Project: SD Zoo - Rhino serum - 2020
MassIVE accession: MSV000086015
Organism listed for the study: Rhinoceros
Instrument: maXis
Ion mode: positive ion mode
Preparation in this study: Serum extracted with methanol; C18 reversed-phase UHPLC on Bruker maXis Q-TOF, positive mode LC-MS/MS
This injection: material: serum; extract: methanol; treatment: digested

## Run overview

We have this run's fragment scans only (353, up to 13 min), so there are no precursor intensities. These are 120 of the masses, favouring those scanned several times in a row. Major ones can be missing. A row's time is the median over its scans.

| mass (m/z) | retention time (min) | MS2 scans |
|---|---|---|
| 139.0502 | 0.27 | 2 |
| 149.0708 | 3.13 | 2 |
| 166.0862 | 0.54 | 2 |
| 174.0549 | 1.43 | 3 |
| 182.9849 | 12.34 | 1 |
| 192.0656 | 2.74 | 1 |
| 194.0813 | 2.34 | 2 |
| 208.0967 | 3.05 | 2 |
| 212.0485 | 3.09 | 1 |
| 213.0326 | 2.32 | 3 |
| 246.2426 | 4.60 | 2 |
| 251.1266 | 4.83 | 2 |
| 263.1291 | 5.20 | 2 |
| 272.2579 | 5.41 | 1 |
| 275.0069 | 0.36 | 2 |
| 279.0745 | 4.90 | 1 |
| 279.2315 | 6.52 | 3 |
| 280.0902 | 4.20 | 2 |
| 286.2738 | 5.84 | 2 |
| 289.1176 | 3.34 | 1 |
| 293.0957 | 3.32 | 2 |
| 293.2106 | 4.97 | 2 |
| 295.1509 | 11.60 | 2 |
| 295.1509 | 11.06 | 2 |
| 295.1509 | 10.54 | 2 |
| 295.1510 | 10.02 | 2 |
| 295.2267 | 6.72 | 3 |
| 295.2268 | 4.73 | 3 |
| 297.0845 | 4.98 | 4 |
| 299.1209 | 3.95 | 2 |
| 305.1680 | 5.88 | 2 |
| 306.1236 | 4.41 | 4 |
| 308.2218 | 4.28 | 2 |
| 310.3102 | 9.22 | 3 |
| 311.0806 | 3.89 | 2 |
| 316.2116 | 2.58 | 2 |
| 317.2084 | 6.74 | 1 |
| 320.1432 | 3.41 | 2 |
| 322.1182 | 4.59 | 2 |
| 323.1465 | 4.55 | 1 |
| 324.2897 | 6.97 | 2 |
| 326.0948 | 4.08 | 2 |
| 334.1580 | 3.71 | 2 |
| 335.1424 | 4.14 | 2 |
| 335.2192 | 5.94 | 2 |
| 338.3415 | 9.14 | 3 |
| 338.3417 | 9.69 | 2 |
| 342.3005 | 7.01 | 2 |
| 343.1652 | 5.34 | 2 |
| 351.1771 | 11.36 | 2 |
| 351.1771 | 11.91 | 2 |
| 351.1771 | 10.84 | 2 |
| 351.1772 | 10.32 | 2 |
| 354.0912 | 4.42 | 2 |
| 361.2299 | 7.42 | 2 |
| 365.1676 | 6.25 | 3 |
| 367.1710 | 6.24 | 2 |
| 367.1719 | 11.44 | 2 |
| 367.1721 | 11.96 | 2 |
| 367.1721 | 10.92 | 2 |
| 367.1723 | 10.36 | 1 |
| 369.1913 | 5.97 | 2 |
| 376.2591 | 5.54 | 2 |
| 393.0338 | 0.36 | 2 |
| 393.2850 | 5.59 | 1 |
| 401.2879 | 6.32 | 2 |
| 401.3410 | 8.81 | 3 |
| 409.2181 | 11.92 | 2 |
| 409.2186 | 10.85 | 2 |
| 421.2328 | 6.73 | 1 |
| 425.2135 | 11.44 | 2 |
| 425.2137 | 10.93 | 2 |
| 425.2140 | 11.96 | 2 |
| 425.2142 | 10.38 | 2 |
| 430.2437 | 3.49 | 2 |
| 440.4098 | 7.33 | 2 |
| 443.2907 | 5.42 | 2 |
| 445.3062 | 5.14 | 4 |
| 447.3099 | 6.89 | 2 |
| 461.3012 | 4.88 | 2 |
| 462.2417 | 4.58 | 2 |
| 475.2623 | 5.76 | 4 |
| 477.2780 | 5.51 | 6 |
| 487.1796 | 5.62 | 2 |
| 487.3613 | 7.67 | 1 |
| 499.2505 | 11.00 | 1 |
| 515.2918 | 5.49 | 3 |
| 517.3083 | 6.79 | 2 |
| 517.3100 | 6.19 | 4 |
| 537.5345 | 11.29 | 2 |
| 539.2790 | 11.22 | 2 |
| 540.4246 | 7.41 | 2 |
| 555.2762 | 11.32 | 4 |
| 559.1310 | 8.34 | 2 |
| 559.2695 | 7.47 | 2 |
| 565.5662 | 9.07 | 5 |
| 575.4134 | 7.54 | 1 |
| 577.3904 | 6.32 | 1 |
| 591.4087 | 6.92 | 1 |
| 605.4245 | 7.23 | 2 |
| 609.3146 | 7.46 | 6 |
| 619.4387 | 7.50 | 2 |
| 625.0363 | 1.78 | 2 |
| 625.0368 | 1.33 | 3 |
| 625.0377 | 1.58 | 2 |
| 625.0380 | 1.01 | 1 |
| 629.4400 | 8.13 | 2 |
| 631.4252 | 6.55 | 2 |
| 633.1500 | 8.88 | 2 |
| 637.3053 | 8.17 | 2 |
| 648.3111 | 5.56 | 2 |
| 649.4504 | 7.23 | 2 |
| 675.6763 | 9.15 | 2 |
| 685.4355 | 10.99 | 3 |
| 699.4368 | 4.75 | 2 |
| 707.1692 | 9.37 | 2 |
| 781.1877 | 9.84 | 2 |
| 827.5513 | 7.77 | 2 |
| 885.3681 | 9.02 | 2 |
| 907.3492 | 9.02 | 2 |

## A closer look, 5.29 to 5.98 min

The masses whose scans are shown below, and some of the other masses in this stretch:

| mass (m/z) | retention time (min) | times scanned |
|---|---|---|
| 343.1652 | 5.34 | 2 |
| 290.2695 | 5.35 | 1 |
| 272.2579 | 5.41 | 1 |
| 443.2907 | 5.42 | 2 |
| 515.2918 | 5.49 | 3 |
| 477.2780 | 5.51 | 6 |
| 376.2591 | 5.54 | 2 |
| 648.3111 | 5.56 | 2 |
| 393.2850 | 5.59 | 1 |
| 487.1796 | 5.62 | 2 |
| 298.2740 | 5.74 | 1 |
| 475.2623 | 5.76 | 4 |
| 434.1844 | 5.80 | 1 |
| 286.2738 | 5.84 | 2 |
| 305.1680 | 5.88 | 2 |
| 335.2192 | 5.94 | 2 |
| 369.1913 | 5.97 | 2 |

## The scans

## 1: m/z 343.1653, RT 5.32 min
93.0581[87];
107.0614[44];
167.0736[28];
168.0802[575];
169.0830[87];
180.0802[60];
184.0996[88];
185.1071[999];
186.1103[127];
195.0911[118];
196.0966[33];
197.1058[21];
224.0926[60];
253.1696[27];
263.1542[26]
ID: C19H23N2O4+; most likely C19H22N2O4 as [M+H]+. No structure assigned.
Possible structures for C19H22N2O4 [M+H]+ (probability): CCCCC(O)(C(=O)O)C(=O)N(c1ccccc1)c1ccccc1N (in silico) (0.15); 2-[anilino(phenyl)carbamoyl]-2-hydroxyhexanoic acid, CCCCC(O)(C(=O)O)C(=O)N(Nc1ccccc1)c1ccccc1 (0.04); other (0.81)
Fragment ions: 224.0926 C11H14NO4+; 195.0911 C13H11N2+; 185.1071 C12H13N2+; 180.0802 C13H10N+; 168.0802 C12H10N+; 107.0614 C6H7N2+

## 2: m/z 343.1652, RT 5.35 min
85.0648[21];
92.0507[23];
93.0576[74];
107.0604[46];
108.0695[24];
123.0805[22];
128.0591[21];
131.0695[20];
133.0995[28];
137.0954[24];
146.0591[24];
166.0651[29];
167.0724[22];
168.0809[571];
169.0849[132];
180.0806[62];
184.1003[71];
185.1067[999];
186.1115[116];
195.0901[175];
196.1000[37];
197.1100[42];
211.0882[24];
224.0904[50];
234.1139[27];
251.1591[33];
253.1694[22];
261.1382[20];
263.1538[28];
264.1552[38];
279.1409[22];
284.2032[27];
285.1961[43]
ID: C19H23N2O4+; most likely C19H22N2O4 as [M+H]+. No structure assigned.
Possible structures for C19H22N2O4 [M+H]+ (probability): CCCCC(O)(C(=O)O)C(=O)N(c1ccccc1)c1ccccc1N (in silico) (0.15); 2-[anilino(phenyl)carbamoyl]-2-hydroxyhexanoic acid, CCCCC(O)(C(=O)O)C(=O)N(Nc1ccccc1)c1ccccc1 (0.04); other (0.81)
Fragment ions: 185.1067 C12H13N2+; 180.0806 C13H10N+; 168.0809 C12H10N+; 107.0604 C6H7N2+

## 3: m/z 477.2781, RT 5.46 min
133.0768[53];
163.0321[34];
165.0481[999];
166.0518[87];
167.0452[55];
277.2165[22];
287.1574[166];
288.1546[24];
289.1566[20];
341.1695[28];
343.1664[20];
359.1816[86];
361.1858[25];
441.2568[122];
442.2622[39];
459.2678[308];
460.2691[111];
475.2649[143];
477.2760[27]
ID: Neutral losses: H2O to 459.2678, 2 H2O to 441.2568.

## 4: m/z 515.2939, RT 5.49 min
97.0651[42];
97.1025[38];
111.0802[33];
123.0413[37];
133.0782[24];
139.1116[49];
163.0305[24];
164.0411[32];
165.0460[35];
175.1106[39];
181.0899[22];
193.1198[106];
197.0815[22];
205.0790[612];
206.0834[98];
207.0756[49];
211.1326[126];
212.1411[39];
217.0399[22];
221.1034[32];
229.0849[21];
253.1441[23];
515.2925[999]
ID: Small ions: 139.1116 C9H15O+, 111.0802 C7H11O+, 97.0651 C6H9O+.

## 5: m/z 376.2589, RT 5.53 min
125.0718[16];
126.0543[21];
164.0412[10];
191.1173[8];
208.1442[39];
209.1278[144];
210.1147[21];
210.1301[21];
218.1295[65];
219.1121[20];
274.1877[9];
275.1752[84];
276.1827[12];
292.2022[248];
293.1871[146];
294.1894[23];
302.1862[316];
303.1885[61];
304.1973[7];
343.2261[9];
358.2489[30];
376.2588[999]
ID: Likely CC(C)(C)C(=O)Nc1cc(NC(=O)C(C)(C)C)cc(NC(=O)C(C)(C)C)c1 (C21H33N3O3, [M+H]+). Class: Benzene and substituted derivatives.
Possible structures for C21H33N3O3 [M+H]+ (probability): CC(C)(C)C(=O)Nc1cc(NC(=O)C(C)(C)C)cc(NC(=O)C(C)(C)C)c1 (0.71); other (0.29)
Fragment ions: 376.2588 precursor; 358.2489 C21H32N3O2+ (loss of H2O); 302.1862 C17H24N3O2+ (loss of C4H10O); 293.1871 C16H25N2O3+ (loss of C5H9N); 292.2022 C16H26N3O2+ (loss of C5H8O); 275.1752 C16H23N2O2+; 219.1121 C12H15N2O2+; 218.1295 C12H16N3O+; 209.1278 C11H17N2O2+; 208.1442 C11H18N3O+; 126.0543 C6H8NO2+; 125.0718 C6H9N2O+

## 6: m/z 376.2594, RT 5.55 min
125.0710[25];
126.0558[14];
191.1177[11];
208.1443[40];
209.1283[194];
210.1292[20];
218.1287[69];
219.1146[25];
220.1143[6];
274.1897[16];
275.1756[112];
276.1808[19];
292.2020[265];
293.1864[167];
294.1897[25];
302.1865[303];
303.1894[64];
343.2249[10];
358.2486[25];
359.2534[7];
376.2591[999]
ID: Ion formula C21H34N3O3+; adduct and structure open. Class: Benzene and substituted derivatives.
Fragment ions: 376.2591 precursor; 358.2486 C21H32N3O2+ (loss of H2O); 302.1865 C17H24N3O2+ (loss of C4H10O); 293.1864 C16H25N2O3+ (loss of C5H9N); 292.2020 C16H26N3O2+ (loss of C5H8O); 275.1756 C16H23N2O2+; 218.1287 C12H16N3O+; 209.1283 C11H17N2O2+; 208.1443 C11H18N3O+; 126.0558 C6H8NO2+; 125.0710 C6H9N2O+

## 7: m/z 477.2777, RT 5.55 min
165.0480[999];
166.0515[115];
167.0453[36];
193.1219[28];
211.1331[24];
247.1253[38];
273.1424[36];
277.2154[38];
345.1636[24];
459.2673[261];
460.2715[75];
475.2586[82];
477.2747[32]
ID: Neutral losses: H2O to 459.2673. Tentative formulas, best first: C26H41N2O4S+, score 0.55. Top candidate: [M+H]+ of C26H40N2O4S. Assuming C26H41N2O4S+: peaks explained: 459.2673 C26H39N2O3S+, 165.0480 C8H9N2S+.

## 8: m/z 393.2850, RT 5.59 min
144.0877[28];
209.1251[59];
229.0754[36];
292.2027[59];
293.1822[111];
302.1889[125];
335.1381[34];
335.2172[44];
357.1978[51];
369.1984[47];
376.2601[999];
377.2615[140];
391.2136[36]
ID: Appears at about the same time as scan 5, and together they fit one molecule, C21H33N3O3, as [M+H]+ there and [M+NH4]+ here. [M+NH4]+ of C21H33N3O3; best candidate, uncertain: CC(C)(C)C(=O)Nc1cc(NC(=O)C(C)(C)C)cc(NC(=O)C(C)(C)C)c1. Class: Benzene and substituted derivatives.
Possible structures for C21H33N3O3 [M+NH4]+ (probability): CC(C)(C)C(=O)Nc1cc(NC(=O)C(C)(C)C)cc(NC(=O)C(C)(C)C)c1 (0.65); N-[3,5-bis(2-methylbutanoylamino)phenyl]-2-methylbutanamide, CCC(C)C(=O)Nc1cc(NC(=O)C(C)CC)cc(NC(=O)C(C)CC)c1 (0.05); other (0.30)
Fragment ions: 376.2601 C21H34N3O3+ (loss of NH3); 292.2027 C16H26N3O2+

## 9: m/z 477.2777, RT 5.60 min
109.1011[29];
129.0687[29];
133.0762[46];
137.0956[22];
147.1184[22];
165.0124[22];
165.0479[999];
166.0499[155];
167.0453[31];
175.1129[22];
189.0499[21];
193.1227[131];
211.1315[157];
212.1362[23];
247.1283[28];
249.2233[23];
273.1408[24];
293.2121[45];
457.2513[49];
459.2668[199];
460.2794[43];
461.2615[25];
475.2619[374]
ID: Neutral losses: H2O to 459.2668. Tentative formulas, best first: C26H41N2O4S+, score 0.62. Top candidate: [M+H]+ of C26H40N2O4S. Assuming C26H41N2O4S+: fragment formulas: 459.2668 C26H39N2O3S+, 293.2121 C18H29O3+, 193.1227 C12H17O2+, 165.0479 C8H9N2S+, 133.0762 C8H9N2+.

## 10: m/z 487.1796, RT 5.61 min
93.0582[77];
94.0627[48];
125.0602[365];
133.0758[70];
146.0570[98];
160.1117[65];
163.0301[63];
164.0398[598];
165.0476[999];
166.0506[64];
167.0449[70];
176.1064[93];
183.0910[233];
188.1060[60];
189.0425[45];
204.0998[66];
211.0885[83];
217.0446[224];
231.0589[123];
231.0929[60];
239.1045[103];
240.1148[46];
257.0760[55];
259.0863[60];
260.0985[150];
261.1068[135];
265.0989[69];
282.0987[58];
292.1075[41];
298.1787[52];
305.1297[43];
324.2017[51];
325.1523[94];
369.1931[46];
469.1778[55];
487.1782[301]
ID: Small ions: 167.0449 C7H7N2O3+, 160.1117 C11H14N+, 133.0758 C8H9N2+, 125.0602 C7H9O2+.

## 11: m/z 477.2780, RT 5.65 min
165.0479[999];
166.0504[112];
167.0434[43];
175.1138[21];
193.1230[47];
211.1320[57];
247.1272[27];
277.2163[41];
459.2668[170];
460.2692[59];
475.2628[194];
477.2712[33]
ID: Tentative formulas, best first: C26H41N2O4S+, score 0.57. Top candidate: [M+H]+ of C26H40N2O4S. Assuming C26H41N2O4S+: fragments: 459.2668 C26H39N2O3S+, 277.2163 C18H29O2+, 211.1320 C12H19O3+, 193.1230 C12H17O2+, 165.0479 C8H9N2S+.

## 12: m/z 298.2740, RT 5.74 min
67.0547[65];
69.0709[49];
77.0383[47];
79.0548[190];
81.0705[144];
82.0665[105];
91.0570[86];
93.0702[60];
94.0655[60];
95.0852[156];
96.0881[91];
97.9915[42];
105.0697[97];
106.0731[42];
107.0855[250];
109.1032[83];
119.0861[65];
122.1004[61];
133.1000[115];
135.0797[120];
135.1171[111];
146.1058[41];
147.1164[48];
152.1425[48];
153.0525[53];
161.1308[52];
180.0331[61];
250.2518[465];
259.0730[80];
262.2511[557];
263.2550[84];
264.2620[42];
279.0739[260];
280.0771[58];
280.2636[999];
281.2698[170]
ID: A weak lead: SPB 18:2;O2, C18H35NO2, [M+H]+. This scan alone may not settle the call.
Fragment ions: 280.2636 C18H34NO+ (loss of H2O); 152.1425 C10H18N+; 147.1164 C11H15+; 135.1171 C10H15+; 135.0797 C9H11O+; 119.0861 C9H11+; 107.0855 C8H11+; 105.0697 C8H9+; 95.0852 C7H11+; 94.0655 C6H8N+; 93.0702 C7H9+; 81.0705 C6H9+; 79.0548 C6H7+; 77.0383 C6H5+; 67.0547 C5H7+

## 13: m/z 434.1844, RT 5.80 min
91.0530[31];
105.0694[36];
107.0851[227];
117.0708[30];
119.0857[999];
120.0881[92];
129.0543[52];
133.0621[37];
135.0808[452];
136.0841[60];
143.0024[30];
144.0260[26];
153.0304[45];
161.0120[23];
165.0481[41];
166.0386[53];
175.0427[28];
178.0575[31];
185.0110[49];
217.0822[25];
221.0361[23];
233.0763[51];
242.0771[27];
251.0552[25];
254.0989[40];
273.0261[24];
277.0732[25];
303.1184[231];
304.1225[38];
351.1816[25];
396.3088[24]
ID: Small ions: 135.0808 C9H11O+, 129.0543 C6H9O3+, 119.0857 C9H11+, 107.0851 C8H11+.

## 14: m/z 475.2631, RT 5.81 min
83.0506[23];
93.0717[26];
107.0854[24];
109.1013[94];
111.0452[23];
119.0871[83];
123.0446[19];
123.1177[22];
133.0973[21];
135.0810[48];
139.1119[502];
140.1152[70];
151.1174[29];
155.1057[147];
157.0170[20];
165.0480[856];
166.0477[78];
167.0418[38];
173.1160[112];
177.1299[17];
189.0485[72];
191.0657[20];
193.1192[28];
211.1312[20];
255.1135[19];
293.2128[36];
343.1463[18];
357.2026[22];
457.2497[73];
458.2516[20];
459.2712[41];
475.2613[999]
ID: Small ions: 139.1119 C9H15O+, 109.1013 C8H13+.

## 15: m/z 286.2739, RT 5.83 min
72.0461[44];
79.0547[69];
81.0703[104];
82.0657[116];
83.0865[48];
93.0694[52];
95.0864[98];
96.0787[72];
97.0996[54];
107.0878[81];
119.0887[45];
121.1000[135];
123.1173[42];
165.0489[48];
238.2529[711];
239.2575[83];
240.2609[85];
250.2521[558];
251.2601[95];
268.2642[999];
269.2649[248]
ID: C17H36NO2+; most likely C17H35NO2 as [M+H]+. No structure assigned. Class: Organooxygen compounds.
Fragment ions: 268.2642 C17H34NO+ (loss of H2O); 250.2521 C17H32N+ (loss of 2 H2O); 238.2529 C16H32N+ (loss of CH4O2); 123.1173 C9H15+; 95.0864 C7H11+; 93.0694 C7H9+; 83.0865 C6H11+; 82.0657 C5H8N+; 81.0703 C6H9+; 79.0547 C6H7+

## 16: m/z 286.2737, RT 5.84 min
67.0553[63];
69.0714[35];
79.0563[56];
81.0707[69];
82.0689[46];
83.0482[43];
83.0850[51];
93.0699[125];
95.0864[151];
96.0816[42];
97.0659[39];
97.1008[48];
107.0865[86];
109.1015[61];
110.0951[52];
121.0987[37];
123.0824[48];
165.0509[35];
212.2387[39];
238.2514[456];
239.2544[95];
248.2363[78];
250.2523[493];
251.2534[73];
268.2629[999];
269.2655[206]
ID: C17H36NO2+; most likely C17H35NO2 as [M+H]+. No structure assigned. Class: Organooxygen compounds.
Fragment ions: 268.2629 C17H34NO+ (loss of H2O); 250.2523 C17H32N+ (loss of 2 H2O); 109.1015 C8H13+; 107.0865 C8H11+; 97.1008 C7H13+; 96.0816 C6H10N+; 95.0864 C7H11+; 93.0699 C7H9+; 83.0850 C6H11+; 83.0482 C5H7O+; 81.0707 C6H9+

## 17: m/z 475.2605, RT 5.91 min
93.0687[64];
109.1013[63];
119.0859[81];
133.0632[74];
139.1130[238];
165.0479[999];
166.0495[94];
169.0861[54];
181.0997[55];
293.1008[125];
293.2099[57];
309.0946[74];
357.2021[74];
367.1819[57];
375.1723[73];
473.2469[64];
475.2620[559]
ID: Small ions: 169.0861 C9H13O3+, 119.0859 C9H11+, 109.1013 C8H13+.

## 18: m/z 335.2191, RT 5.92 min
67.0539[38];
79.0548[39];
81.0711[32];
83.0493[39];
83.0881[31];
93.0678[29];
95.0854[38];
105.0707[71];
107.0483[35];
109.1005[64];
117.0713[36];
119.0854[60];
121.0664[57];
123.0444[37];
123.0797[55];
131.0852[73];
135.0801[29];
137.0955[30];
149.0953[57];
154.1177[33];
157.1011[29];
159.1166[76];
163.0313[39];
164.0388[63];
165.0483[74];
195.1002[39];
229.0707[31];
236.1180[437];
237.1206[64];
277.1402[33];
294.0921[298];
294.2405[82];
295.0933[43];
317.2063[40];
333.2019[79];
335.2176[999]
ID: Tentative composition C18H32NaO4+.

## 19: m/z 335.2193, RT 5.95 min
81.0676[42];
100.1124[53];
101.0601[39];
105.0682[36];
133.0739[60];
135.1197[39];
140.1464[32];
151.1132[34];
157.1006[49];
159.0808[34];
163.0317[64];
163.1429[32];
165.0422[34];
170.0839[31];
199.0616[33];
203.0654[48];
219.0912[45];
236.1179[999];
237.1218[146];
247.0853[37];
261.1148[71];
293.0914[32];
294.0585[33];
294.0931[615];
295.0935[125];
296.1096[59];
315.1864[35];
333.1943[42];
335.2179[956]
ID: Tentative composition C18H32NaO4+. This scan alone may not settle the call.

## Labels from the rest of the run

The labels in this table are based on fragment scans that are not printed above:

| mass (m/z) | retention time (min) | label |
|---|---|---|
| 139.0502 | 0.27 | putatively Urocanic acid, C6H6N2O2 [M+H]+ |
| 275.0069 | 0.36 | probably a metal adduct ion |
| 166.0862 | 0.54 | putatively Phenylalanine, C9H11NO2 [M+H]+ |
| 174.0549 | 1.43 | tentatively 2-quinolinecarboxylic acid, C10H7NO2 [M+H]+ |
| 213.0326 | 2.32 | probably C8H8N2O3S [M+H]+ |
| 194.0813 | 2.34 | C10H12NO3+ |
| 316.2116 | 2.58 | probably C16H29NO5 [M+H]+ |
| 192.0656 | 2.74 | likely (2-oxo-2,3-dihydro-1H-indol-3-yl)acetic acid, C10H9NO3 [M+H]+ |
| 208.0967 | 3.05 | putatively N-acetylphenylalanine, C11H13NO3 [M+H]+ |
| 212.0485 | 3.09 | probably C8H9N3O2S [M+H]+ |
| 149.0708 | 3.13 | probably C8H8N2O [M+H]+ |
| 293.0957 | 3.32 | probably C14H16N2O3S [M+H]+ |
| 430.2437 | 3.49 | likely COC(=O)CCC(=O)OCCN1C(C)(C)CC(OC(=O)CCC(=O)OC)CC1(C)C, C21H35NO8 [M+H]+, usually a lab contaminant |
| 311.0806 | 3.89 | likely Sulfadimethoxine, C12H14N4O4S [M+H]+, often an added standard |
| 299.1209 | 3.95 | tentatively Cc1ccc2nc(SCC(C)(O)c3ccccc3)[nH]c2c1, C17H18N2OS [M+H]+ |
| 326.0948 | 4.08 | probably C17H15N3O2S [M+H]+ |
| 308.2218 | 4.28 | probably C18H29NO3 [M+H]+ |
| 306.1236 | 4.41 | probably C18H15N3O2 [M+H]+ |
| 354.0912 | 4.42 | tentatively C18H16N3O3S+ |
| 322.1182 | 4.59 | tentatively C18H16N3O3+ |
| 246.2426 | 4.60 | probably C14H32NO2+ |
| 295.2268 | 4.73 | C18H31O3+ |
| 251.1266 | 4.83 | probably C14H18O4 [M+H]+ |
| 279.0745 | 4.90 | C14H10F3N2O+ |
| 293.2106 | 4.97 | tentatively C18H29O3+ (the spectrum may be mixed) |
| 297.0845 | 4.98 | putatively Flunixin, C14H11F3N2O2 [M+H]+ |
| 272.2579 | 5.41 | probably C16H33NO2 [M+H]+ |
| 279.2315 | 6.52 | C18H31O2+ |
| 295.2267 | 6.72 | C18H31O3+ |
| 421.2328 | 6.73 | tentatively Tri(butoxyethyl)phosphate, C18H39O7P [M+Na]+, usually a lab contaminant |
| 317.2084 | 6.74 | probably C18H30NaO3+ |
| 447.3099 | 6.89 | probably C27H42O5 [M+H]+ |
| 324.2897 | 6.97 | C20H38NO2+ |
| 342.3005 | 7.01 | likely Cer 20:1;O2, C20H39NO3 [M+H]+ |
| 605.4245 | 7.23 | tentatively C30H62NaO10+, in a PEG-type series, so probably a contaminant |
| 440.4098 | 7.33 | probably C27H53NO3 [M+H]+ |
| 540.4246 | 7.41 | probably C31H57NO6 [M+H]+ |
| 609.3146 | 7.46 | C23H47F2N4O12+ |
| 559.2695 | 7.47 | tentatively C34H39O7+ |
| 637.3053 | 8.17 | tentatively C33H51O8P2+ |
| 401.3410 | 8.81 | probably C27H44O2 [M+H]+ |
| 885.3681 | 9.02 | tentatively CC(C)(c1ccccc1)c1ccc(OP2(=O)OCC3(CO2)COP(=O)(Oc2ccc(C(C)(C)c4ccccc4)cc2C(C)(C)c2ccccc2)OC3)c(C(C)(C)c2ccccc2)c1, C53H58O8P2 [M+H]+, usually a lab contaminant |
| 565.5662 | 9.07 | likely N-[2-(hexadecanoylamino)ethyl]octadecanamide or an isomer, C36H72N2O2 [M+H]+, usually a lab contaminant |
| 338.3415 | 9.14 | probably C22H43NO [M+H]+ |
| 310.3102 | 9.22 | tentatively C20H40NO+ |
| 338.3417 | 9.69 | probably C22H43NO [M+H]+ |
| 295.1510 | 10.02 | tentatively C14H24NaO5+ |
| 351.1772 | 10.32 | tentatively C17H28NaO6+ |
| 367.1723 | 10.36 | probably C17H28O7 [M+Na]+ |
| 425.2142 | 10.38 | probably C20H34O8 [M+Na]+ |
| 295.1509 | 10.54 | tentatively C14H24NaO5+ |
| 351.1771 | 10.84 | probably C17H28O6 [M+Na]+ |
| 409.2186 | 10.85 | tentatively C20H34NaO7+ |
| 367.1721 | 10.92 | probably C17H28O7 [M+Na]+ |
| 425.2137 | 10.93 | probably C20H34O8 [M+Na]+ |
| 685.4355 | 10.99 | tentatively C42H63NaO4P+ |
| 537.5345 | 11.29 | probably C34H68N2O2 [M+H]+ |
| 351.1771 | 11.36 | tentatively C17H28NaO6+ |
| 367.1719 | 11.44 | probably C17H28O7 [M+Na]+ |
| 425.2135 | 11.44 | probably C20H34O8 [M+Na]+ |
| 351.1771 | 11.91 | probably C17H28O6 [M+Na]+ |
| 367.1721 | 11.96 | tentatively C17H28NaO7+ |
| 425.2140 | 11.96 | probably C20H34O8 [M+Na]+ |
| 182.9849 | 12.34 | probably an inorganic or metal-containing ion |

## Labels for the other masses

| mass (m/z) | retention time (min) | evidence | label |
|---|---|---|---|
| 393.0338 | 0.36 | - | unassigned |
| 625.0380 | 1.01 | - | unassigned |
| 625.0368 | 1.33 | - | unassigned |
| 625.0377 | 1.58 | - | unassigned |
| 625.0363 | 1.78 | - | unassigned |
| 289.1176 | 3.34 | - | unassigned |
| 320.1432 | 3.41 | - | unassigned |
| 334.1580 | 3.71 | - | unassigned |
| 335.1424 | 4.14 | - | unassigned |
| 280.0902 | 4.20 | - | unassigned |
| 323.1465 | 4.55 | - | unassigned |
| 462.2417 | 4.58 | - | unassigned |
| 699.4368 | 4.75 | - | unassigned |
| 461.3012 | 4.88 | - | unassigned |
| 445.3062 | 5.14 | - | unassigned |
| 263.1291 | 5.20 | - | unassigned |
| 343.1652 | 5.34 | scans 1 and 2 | probably C19H22N2O4 [M+H]+ |
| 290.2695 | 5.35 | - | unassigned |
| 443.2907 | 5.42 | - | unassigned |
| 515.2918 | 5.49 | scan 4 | unassigned |
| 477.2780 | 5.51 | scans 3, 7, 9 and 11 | unassigned |
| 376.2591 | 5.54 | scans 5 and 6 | likely CC(C)(C)C(=O)Nc1cc(NC(=O)C(C)(C)C)cc(NC(=O)C(C)(C)C)c1, C21H33N3O3 [M+H]+, usually a lab contaminant |
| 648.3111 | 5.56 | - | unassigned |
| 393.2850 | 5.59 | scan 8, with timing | probably [M+NH4]+ of the molecule that gives 376.2591 (C21H33N3O3), usually a lab contaminant |
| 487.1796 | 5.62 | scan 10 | unassigned |
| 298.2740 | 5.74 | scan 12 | tentatively SPB 18:2;O2, C18H35NO2 [M+H]+ |
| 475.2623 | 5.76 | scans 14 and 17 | unassigned |
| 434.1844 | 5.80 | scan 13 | unassigned |
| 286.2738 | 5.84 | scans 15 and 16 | probably C17H35NO2 [M+H]+ |
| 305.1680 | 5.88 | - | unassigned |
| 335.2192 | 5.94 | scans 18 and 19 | tentatively C18H32NaO4+ |
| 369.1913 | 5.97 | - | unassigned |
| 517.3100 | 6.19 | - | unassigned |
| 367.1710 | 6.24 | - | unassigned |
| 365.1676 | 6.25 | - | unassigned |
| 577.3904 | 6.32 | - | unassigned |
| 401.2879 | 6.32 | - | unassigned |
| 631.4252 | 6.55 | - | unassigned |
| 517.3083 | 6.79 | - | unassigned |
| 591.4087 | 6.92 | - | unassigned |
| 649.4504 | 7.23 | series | probably an ethoxylated polymer, in a series with steps of C2H4O |
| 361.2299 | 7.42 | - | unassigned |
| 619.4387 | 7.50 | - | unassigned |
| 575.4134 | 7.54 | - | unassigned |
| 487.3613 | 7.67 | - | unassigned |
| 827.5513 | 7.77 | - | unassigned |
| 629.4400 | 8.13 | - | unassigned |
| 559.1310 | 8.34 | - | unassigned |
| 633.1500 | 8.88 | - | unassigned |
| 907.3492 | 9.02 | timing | probably [M+Na]+ of the molecule that gives 885.3681 (C53H58O8P2), usually a lab contaminant |
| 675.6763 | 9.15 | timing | probably [2M+H]+ of the molecule that gives 338.3415 (C22H43NO) |
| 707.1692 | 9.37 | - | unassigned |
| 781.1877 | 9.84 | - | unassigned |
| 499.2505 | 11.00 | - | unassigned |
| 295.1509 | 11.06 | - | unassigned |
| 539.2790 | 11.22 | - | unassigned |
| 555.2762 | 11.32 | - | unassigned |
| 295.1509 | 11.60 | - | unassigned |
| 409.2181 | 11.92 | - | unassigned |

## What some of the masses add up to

- At 5.54 min, 2 masses probably come from one molecule, likely CC(C)(C)C(=O)Nc1cc(NC(=O)C(C)(C)C)cc(NC(=O)C(C)(C)C)c1 (C21H33N3O3), usually a lab contaminant: 376.2591 [M+H]+ and 393.2850 [M+NH4]+.
- At 9.02 min, 2 masses probably come from one molecule, tentatively CC(C)(c1ccccc1)c1ccc(OP2(=O)OCC3(CO2)COP(=O)(Oc2ccc(C(C)(C)c4ccccc4)cc2C(C)(C)c2ccccc2)OC3)c(C(C)(C)c2ccccc2)c1 (C53H58O8P2), usually a lab contaminant: 885.3681 [M+H]+ and 907.3492 [M+Na]+.
- At 9.14 min, 2 masses probably come from one molecule, C22H43NO: 338.3415 [M+H]+ and 675.6763 [2M+H]+.